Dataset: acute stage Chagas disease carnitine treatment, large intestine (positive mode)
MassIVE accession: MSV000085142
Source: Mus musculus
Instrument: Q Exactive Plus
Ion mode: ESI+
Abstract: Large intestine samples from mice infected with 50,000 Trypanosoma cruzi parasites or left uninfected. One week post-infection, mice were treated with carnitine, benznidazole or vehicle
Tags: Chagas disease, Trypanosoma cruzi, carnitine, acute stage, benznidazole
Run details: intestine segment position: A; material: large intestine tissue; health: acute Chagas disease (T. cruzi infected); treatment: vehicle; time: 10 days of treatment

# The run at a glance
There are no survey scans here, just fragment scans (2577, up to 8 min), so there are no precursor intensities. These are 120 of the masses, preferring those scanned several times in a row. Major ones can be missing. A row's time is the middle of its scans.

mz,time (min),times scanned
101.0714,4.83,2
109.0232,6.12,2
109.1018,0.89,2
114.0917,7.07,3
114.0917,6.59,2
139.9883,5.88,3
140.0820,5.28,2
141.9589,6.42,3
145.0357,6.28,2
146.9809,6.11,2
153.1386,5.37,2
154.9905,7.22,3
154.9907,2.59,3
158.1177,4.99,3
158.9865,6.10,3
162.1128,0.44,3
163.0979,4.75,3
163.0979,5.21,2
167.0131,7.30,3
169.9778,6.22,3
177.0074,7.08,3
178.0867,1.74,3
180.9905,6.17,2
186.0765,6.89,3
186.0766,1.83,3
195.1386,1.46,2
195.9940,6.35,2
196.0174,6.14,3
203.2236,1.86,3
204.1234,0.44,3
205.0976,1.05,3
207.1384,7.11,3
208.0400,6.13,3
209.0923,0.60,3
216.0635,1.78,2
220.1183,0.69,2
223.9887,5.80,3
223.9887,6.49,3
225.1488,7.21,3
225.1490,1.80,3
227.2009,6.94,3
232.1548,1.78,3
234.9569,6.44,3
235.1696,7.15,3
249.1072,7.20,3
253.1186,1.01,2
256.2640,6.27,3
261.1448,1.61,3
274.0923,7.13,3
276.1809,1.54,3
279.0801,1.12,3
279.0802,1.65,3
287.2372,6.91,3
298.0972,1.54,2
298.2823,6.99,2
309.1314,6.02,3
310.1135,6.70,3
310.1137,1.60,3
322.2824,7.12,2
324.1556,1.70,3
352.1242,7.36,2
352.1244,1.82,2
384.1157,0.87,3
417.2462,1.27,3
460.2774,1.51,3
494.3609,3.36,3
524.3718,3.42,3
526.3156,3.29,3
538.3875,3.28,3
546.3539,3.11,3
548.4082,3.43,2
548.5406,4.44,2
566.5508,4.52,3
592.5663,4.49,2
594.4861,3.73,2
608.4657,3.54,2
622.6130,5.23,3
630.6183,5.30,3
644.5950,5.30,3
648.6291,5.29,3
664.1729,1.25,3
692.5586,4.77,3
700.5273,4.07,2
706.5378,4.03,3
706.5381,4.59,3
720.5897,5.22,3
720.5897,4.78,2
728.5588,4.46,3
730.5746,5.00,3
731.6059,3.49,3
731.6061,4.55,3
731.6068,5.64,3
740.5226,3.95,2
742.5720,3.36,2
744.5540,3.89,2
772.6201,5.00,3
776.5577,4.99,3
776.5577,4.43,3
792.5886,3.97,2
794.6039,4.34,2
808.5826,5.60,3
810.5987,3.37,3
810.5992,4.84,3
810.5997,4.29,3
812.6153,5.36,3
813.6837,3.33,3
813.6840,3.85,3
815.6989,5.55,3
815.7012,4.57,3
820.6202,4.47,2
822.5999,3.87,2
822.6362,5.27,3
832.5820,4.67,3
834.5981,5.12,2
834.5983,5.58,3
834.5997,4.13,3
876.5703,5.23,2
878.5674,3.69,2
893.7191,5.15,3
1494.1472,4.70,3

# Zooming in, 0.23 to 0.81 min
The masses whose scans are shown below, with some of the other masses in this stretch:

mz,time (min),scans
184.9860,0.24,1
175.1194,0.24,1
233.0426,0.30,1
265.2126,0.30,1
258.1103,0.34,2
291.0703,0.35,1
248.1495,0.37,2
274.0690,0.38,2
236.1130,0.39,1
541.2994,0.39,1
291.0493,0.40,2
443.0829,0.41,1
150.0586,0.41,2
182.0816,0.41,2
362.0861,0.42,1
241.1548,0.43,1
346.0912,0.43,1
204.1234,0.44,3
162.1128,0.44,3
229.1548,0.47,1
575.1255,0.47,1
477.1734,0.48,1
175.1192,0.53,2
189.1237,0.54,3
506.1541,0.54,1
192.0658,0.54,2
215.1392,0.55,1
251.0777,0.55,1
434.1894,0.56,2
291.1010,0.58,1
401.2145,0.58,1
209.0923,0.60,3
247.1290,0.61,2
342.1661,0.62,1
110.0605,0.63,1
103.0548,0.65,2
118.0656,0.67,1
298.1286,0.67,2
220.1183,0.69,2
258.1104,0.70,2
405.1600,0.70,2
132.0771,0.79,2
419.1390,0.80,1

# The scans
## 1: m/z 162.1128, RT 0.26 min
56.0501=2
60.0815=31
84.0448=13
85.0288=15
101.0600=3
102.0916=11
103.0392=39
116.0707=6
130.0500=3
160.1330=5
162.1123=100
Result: Composition C7H16NO3+; not identified further. Estimated probability 1.00.
Peaks:
- 162.1123 C7H16NO3+ (precursor)
- 116.0707 C5H10NO2+ (loss of C2H6O)
- 103.0392 C4H7O3+ (loss of C3H9N)
- 102.0916 C5H12NO+ (loss of C2H4O2)
- 101.0600 C5H9O2+ (loss of C2H7NO)
- 85.0288 C4H5O2+
- 84.0448 C4H6NO+
- 60.0815 C3H10N+
- 56.0501 C3H6N+

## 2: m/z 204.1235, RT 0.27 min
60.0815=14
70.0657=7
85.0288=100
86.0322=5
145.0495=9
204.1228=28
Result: [M]+ of Acetylcarnitine (C9H18NO4); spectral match. CC(=O)OC(CC(=O)O)C[N+](C)(C)C In shorthand, CAR 2:0. (Lipids and lipid-like molecules > Fatty Acyls).
Peaks:
- 204.1228 C9H18NO4+ (precursor)
- 145.0495 C6H9O4+ from *CC(CC(=O)O)OC(C)=O
- 85.0288 C4H5O2+ acylcarnitine marker
- 60.0815 C3H10N+ protonated trimethylamine

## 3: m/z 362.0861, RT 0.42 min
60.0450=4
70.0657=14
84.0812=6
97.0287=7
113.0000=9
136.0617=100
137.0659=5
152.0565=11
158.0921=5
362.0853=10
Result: C11H17N5O7P+; most likely C11H16N5O7P as [M+H]+. No structure assigned. Estimated probability 0.95.
Peaks:
- 362.0853 C11H17N5O7P+ (precursor)
- 158.0921 C6H12N3O2+
- 113.0000 CH6O4P+
- 97.0287 C5H5O2+
- 84.0812 C5H10N+
- 70.0657 C4H8N+
- 60.0450 C2H6NO+

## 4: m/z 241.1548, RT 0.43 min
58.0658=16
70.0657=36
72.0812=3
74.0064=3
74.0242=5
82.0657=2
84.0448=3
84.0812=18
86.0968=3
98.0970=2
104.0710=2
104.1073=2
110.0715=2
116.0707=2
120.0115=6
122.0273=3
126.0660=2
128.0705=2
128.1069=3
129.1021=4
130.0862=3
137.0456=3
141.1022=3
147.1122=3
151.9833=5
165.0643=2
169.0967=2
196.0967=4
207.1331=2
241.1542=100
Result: Best ion formula, uncertain: C12H21N2O3+. Estimated probability 0.57.
Peaks:
- 241.1542 C12H21N2O3+ (precursor)
- 196.0967 C10H14NO3+ (loss of C2H7N)
- 169.0967 C8H13N2O2+ (loss of C4H8O)
- 147.1122 C6H15N2O2+ (loss of C6H6O)
- 141.1022 C7H13N2O+
- 130.0862 C6H12NO2+
- 129.1021 C6H13N2O+
- 128.1069 C7H14NO+
- 128.0705 C6H10NO2+
- 116.0707 C5H10NO2+
- 104.1073 C5H14NO+
- 104.0710 C4H10NO2+
- 98.0970 C6H12N+
- 86.0968 C5H12N+
- 84.0812 C5H10N+
- 84.0448 C4H6NO+
- 82.0657 C5H8N+
- 74.0242 C2H4NO2+
- 72.0812 C4H10N+
- 70.0657 C4H8N+
- 58.0658 C3H8N+

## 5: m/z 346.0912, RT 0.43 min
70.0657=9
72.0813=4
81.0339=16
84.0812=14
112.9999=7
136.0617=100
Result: Tentatively COP(=O)(O)OCC1OC(n2cnc3c(N)ncnc32)CC1O or a related isomer (C11H16N5O6P, [M+H]+). Estimated probability 0.51. Likely class: Purine nucleotides.
Structure candidates for C11H16N5O6P [M+H]+, most likely first:
- COP(=O)(O)OCC1OC(n2cnc3c(N)ncnc32)CC1O, p=0.14
- COC1CC(n2cnc3c(N)ncnc32)OC1COP(=O)(O)O, p=0.13
- none of these, p=0.73
Peaks:
- 112.9999 CH6O4P+
- 84.0812 C5H10N+
- 81.0339 C5H5O+
- 72.0813 C4H10N+
- 70.0657 C4H8N+

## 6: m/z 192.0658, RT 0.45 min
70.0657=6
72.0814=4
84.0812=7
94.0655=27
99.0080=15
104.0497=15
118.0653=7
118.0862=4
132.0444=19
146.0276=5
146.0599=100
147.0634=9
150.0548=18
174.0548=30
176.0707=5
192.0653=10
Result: Composition C10H10NO3+; not identified further. Estimated probability 1.00.
Peaks:
- 192.0653 C10H10NO3+ (precursor)
- 174.0548 C10H8NO2+ (loss of H2O)
- 150.0548 C8H8NO2+ (loss of C2H2O)
- 146.0599 C9H8NO+ (loss of CH2O2)
- 132.0444 C8H6NO+ (loss of C2H4O2)
- 118.0653 C8H8N+ (loss of C2H2O3)
- 104.0497 C7H6N+ (loss of C3H4O3)
- 99.0080 C4H3O3+ (loss of C6H7N)
- 94.0655 C6H8N+ (loss of C4H2O3)

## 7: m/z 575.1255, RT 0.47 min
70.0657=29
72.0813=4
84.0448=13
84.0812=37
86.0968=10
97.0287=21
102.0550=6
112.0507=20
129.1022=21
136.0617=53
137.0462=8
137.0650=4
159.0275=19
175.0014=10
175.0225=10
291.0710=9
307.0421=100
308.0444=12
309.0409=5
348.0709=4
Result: Low-mass fragments fit 112.0507 C4H6N3O+, 102.0550 C4H8NO2+, 97.0287 C5H5O2+, 86.0968 C5H12N+, 84.0812 C5H10N+, 84.0448 C4H6NO+, 70.0657 C4H8N+. Commonly read as 84.0812 (lysine or pipecolate immonium), 70.0657 (proline immonium), though other structures fit. Ranked ion formulas (unconfirmed): C16H29N6O13P2+ 0.32.

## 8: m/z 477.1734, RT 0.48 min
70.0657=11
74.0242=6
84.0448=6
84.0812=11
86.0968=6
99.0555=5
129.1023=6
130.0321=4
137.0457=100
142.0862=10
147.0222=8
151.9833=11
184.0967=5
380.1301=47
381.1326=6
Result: Low-mass fragments fit 86.0968 C5H12N+, 84.0812 C5H10N+, 84.0448 C4H6NO+, 74.0242 C2H4NO2+, 70.0657 C4H8N+. Ranked ion formulas (unconfirmed): C20H33N2O7S2+ 0.14.

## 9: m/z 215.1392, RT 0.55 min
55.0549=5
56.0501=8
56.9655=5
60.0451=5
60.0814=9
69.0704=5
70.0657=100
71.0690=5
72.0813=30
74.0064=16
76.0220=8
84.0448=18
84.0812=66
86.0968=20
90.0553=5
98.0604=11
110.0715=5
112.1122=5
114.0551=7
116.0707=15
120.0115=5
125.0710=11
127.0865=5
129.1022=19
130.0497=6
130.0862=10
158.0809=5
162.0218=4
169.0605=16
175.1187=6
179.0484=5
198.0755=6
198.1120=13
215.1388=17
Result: C10H19N2O3+; most likely C10H18N2O3 as [M+H]+. No structure assigned. Estimated probability 0.91. Likely class: Carboxylic acids and derivatives.
Peaks:
- 215.1388 C10H19N2O3+ (precursor)
- 198.1120 C10H16NO3+ (loss of NH3)
- 158.0809 C7H12NO3+ (loss of C3H7N)
- 130.0862 C6H12NO2+ (loss of C4H7NO)
- 130.0497 C5H8NO3+ (loss of C5H11N)
- 129.1022 C6H13N2O+ (loss of C4H6O2)
- 127.0865 C6H11N2O+ (loss of C4H8O2)
- 125.0710 C6H9N2O+ (loss of C4H10O2)
- 116.0707 C5H10NO2+ (loss of C5H9NO)
- 114.0551 C5H8NO2+
- 112.1122 C7H14N+
- 98.0604 C5H8NO+
- 90.0553 C3H8NO2+
- 86.0968 C5H12N+
- 84.0812 C5H10N+
- 84.0448 C4H6NO+
- 72.0813 C4H10N+
- 70.0657 C4H8N+
- 69.0704 C5H9+
- 60.0814 C3H10N+
- 60.0451 C2H6NO+
- 56.0501 C3H6N+
- 55.0549 C4H7+

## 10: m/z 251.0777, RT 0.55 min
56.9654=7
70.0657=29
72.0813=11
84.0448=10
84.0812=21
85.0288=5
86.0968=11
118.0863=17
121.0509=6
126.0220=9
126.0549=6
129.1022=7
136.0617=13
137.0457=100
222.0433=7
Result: Composition C10H11N4O4+; not identified further. This ion alone may not settle the call. Estimated probability 0.96.
Peaks:
- 137.0457 C5H5N4O+
- 126.0549 C6H8NO2+
- 121.0509 C5H5N4+
- 85.0288 C4H5O2+
- 84.0448 C4H6NO+
- 70.0657 C4H8N+

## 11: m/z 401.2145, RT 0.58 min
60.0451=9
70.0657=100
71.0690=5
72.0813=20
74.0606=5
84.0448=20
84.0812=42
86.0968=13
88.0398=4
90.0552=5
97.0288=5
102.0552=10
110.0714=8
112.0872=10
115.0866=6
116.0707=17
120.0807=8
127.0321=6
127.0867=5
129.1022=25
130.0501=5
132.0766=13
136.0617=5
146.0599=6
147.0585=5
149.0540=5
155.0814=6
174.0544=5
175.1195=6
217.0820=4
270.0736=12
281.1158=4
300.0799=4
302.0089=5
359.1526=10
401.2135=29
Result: Low-mass fragments fit 120.0807 C8H10N+, 116.0707 C5H10NO2+, 115.0866 C5H11N2O+, 112.0872 C5H10N3+, 110.0714 C5H8N3+, 102.0552 C4H8NO2+, 86.0968 C5H12N+, 84.0812 C5H10N+, 84.0448 C4H6NO+, 72.0813 C4H10N+, 70.0657 C4H8N+, 60.0451 C2H6NO+. Commonly read as 84.0812 (lysine or pipecolate immonium), 84.0448 (glutamate or glutamine fragment), 70.0657 (proline immonium), though other structures fit. Ranked ion formulas (unconfirmed): C16H29N6O6+ 0.15.

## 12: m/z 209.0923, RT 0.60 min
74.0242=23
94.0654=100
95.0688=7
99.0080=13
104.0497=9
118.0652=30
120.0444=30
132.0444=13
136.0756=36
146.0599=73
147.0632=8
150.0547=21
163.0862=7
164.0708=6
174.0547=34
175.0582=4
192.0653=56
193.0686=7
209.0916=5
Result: [M+H]+ of Kynurenine (C10H12N2O3); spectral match. c1ccc(C(=O)CC(N)C(=O)O)c(N)c1. Belongs to Organooxygen compounds.
Peaks:
- 209.0916 C10H13N2O3+ (precursor)
- 192.0653 C10H10NO3+ (loss of NH3)
- 174.0547 C10H8NO2+ (loss of H2O + NH3)
- 164.0708 C9H10NO2+ (loss of CH3NO)
- 163.0862 C9H11N2O+ (loss of CH2O2)
- 150.0547 C8H8NO2+ (loss of C2H5NO)
- 146.0599 C9H8NO+ (loss of CH5NO2)
- 136.0756 C8H10NO+ from *CC(=O)c1ccccc1N
- 132.0444 C8H6NO+ (loss of C2H7NO2)
- 120.0444 C7H6NO+ from *C(=O)c1ccccc1N
- 118.0652 C8H8N+ (loss of C2H5NO3)
- 104.0497 C7H6N+
- 99.0080 C4H3O3+
- 94.0654 C6H8N+ from *c1ccccc1N
- 74.0242 C2H4NO2+

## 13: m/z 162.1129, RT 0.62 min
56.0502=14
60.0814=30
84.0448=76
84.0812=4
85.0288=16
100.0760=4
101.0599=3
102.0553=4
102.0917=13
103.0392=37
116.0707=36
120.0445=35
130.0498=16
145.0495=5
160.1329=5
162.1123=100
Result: Composition C7H16NO3+; not identified further. Estimated probability 1.00. Likely class: Organonitrogen compounds.
Peaks:
- 162.1123 C7H16NO3+ (precursor)
- 116.0707 C5H10NO2+ (loss of C2H6O)
- 103.0392 C4H7O3+ (loss of C3H9N)
- 102.0917 C5H12NO+ (loss of C2H4O2)
- 102.0553 C4H8NO2+ (loss of C3H8O)
- 101.0599 C5H9O2+ (loss of C2H7NO)
- 100.0760 C5H10NO+ (loss of C2H6O2)
- 85.0288 C4H5O2+
- 84.0812 C5H10N+ (loss of C2H6O3)
- 84.0448 C4H6NO+
- 60.0814 C3H10N+
- 56.0502 C3H6N+

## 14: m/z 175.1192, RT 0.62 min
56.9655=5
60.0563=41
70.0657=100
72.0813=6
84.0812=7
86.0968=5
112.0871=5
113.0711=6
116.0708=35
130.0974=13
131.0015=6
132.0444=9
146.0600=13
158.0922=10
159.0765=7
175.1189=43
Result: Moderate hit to Arginine, C(CNC(=N)N)CC(N)C(=O)O; C6H14N4O2 as [M+H]+. The formula is firmer than the structure. Belongs to Carboxylic acids and derivatives.
Peaks:
- 175.1189 C6H15N4O2+ (precursor)
- 158.0922 C6H12N3O2+ (loss of NH3)
- 130.0974 C5H12N3O+ (loss of CH3NO)
- 116.0708 C5H10NO2+ (loss of CH5N3)
- 112.0871 C5H10N3+ (loss of CH5NO2)
- 72.0813 C4H10N+
- 70.0657 C4H8N+

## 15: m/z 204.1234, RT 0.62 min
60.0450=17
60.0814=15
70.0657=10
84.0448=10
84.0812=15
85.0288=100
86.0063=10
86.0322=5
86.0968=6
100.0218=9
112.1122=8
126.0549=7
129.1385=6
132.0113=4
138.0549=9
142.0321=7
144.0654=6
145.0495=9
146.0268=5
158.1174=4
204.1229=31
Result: Composition C9H18NO4+; not identified further. Estimated probability 1.00.
Peaks:
- 204.1229 C9H18NO4+ (precursor)
- 158.1174 C8H16NO2+ (loss of CH2O2)
- 145.0495 C6H9O4+ (loss of C3H9N)
- 144.0654 C6H10NO3+ (loss of C3H8O)
- 138.0549 C7H8NO2+
- 126.0549 C6H8NO2+
- 112.1122 C7H14N+ (loss of C2H4O4)
- 86.0968 C5H12N+
- 85.0288 C4H5O2+
- 84.0812 C5H10N+
- 84.0448 C4H6NO+
- 70.0657 C4H8N+
- 60.0814 C3H10N+
- 60.0450 C2H6NO+

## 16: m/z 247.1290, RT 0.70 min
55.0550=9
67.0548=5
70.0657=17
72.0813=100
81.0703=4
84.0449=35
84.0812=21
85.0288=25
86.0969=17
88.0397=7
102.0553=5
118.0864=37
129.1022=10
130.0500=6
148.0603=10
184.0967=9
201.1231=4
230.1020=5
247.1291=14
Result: C10H19N2O5+; most likely C10H18N2O5 as [M+H]+. No structure assigned. Estimated probability 0.92. Likely class: Carboxylic acids and derivatives.
Structure candidates for C10H18N2O5 [M+H]+, most likely first:
- gamma-glutamylvaline, CC(C)C(NC(=O)CCC(N)C(=O)O)C(=O)O, p=0.36
- H-glu-val-oh, CC(C)C(NC(=O)C(N)CCC(=O)O)C(=O)O, p=0.05
- 2-amino-5-[[(1S)-1-carboxybutyl]amino]-5-oxopentanoic acid, CCCC(NC(=O)CCC(N)C(=O)O)C(=O)O, p=0.05
- none of these, p=0.54
Peaks:
- 247.1291 C10H19N2O5+ (precursor)
- 230.1020 C10H16NO5+ (loss of NH3)
- 201.1231 C9H17N2O3+ (loss of CH2O2)
- 184.0967 C9H14NO3+ (loss of CH5NO2)
- 148.0603 C5H10NO4+ (loss of C5H9NO)
- 130.0500 C5H8NO3+
- 129.1022 C6H13N2O+
- 118.0864 C5H12NO2+
- 102.0553 C4H8NO2+
- 88.0397 C3H6NO2+
- 86.0969 C5H12N+
- 85.0288 C4H5O2+
- 84.0812 C5H10N+
- 84.0449 C4H6NO+
- 81.0703 C6H9+
- 72.0813 C4H10N+
- 70.0657 C4H8N+
- 67.0548 C5H7+
- 55.0550 C4H7+

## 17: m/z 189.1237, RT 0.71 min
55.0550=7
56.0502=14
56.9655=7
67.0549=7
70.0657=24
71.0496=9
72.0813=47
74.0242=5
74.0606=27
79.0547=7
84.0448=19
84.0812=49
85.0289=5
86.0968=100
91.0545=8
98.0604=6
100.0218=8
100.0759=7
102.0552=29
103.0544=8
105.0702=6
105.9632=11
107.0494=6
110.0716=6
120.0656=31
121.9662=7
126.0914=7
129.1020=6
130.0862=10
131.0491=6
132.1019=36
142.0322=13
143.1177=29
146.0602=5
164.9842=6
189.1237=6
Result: C8H17N2O3+; most likely C8H16N2O3 as [M+H]+. No structure assigned. Estimated probability 0.83. Likely class: Carboxylic acids and derivatives.
Peaks:
- 189.1237 C8H17N2O3+ (precursor)
- 143.1177 C7H15N2O+ (loss of CH2O2)
- 132.1019 C6H14NO2+ (loss of C2H3NO)
- 130.0862 C6H12NO2+ (loss of C2H5NO)
- 129.1020 C6H13N2O+ (loss of C2H4O2)
- 126.0914 C7H12NO+ (loss of CH5NO2)
- 120.0656 C4H10NO3+ (loss of C4H7N)
- 107.0494 C7H7O+
- 102.0552 C4H8NO2+ (loss of C4H9NO)
- 100.0759 C5H10NO+ (loss of C3H7NO2)
- 98.0604 C5H8NO+ (loss of C3H9NO2)
- 91.0545 C7H7+
- 86.0968 C5H12N+
- 85.0289 C4H5O2+
- 84.0812 C5H10N+
- 84.0448 C4H6NO+
- 79.0547 C6H7+
- 74.0606 C3H8NO+
- 74.0242 C2H4NO2+
- 72.0813 C4H10N+
- 71.0496 C4H7O+
- 70.0657 C4H8N+
- 67.0549 C5H7+
- 56.0502 C3H6N+
- 55.0550 C4H7+

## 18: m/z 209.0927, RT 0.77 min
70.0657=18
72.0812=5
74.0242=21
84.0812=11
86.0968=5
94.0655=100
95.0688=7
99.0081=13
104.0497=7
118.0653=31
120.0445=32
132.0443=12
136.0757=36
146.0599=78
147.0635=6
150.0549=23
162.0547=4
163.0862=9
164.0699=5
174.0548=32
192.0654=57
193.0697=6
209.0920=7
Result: [M+H]+, C10H12N2O3, Nc1ccccc1C(=O)CC(N)C(=O)O, Kynurenine [level 2]. Compound class: Organic oxygen compounds / Organooxygen compounds.
Peaks:
- 209.0920 C10H13N2O3+ (precursor)
- 192.0654 C10H10NO3+ (loss of NH3)
- 174.0548 C10H8NO2+ (loss of H2O + NH3)
- 163.0862 C9H11N2O+ (loss of CH2O2)
- 150.0549 C8H8NO2+ (loss of C2H5NO)
- 146.0599 C9H8NO+ (loss of CH5NO2)
- 136.0757 C8H10NO+ from *CC(=O)c1ccccc1N
- 132.0443 C8H6NO+ (loss of C2H7NO2)
- 120.0445 C7H6NO+ from *C(=O)c1ccccc1N
- 118.0653 C8H8N+ (loss of C2H5NO3)
- 104.0497 C7H6N+
- 99.0081 C4H3O3+
- 94.0655 C6H8N+ from *c1ccccc1N
- 74.0242 C2H4NO2+

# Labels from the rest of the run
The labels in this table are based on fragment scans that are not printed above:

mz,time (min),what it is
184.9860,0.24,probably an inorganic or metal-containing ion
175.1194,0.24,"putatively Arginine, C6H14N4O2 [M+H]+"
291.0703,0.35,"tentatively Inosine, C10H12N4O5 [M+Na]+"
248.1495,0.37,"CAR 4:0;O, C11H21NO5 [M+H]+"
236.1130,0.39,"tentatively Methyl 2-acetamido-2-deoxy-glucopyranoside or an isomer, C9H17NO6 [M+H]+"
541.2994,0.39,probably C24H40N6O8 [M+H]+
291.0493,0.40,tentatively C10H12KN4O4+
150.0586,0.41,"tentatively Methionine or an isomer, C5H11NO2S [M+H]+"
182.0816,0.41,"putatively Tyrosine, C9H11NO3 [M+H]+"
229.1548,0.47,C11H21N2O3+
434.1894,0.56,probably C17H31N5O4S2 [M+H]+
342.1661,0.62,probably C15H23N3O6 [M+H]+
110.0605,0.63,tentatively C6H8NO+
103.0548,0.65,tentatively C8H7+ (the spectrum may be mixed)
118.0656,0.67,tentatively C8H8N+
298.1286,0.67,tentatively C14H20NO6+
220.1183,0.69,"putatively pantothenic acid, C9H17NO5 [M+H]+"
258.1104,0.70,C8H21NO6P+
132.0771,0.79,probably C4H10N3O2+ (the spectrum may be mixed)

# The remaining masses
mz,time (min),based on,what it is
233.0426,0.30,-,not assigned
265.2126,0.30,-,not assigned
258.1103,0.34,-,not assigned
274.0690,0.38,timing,probably [M+K]+ of the molecule that gives 236.1130 (tentatively Methyl 2-acetamido-2-deoxy-glucopyranoside or an isomer)
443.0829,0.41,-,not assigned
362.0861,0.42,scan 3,probably C11H16N5O7P [M+H]+
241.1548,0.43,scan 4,tentatively C12H21N2O3+
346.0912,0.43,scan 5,"tentatively COP(=O)(O)OCC1OC(n2cnc3c(N)ncnc32)CC1O or an isomer, C11H16N5O6P [M+H]+"
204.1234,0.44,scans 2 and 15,"putatively Acetylcarnitine, C9H18NO4 [M]+"
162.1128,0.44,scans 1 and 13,C7H16NO3+
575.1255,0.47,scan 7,not assigned
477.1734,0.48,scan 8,not assigned
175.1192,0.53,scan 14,"tentatively Arginine or an isomer, C6H14N4O2 [M+H]+"
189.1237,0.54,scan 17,probably C8H16N2O3 [M+H]+
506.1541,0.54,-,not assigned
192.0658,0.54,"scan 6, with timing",probably [M+H-NH3]+ of the molecule that gives 209.0923 (putatively Kynurenine)
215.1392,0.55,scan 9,probably C10H18N2O3 [M+H]+
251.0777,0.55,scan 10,probably C10H11N4O4+
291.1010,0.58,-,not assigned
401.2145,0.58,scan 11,not assigned
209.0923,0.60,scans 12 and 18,"putatively Kynurenine, C10H12N2O3 [M+H]+"
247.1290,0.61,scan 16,probably C10H18N2O5 [M+H]+
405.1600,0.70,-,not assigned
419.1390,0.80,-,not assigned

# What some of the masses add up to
- At 0.39 min, 2 masses probably come from one molecule, tentatively Methyl 2-acetamido-2-deoxy-glucopyranoside or an isomer (C9H17NO6): 236.1130 [M+H]+ and 274.0690 [M+K]+.
- At 0.60 min, 2 masses probably come from one molecule, putatively Kynurenine (C10H12N2O3): 209.0923 [M+H]+ and 192.0658 [M+H-NH3]+.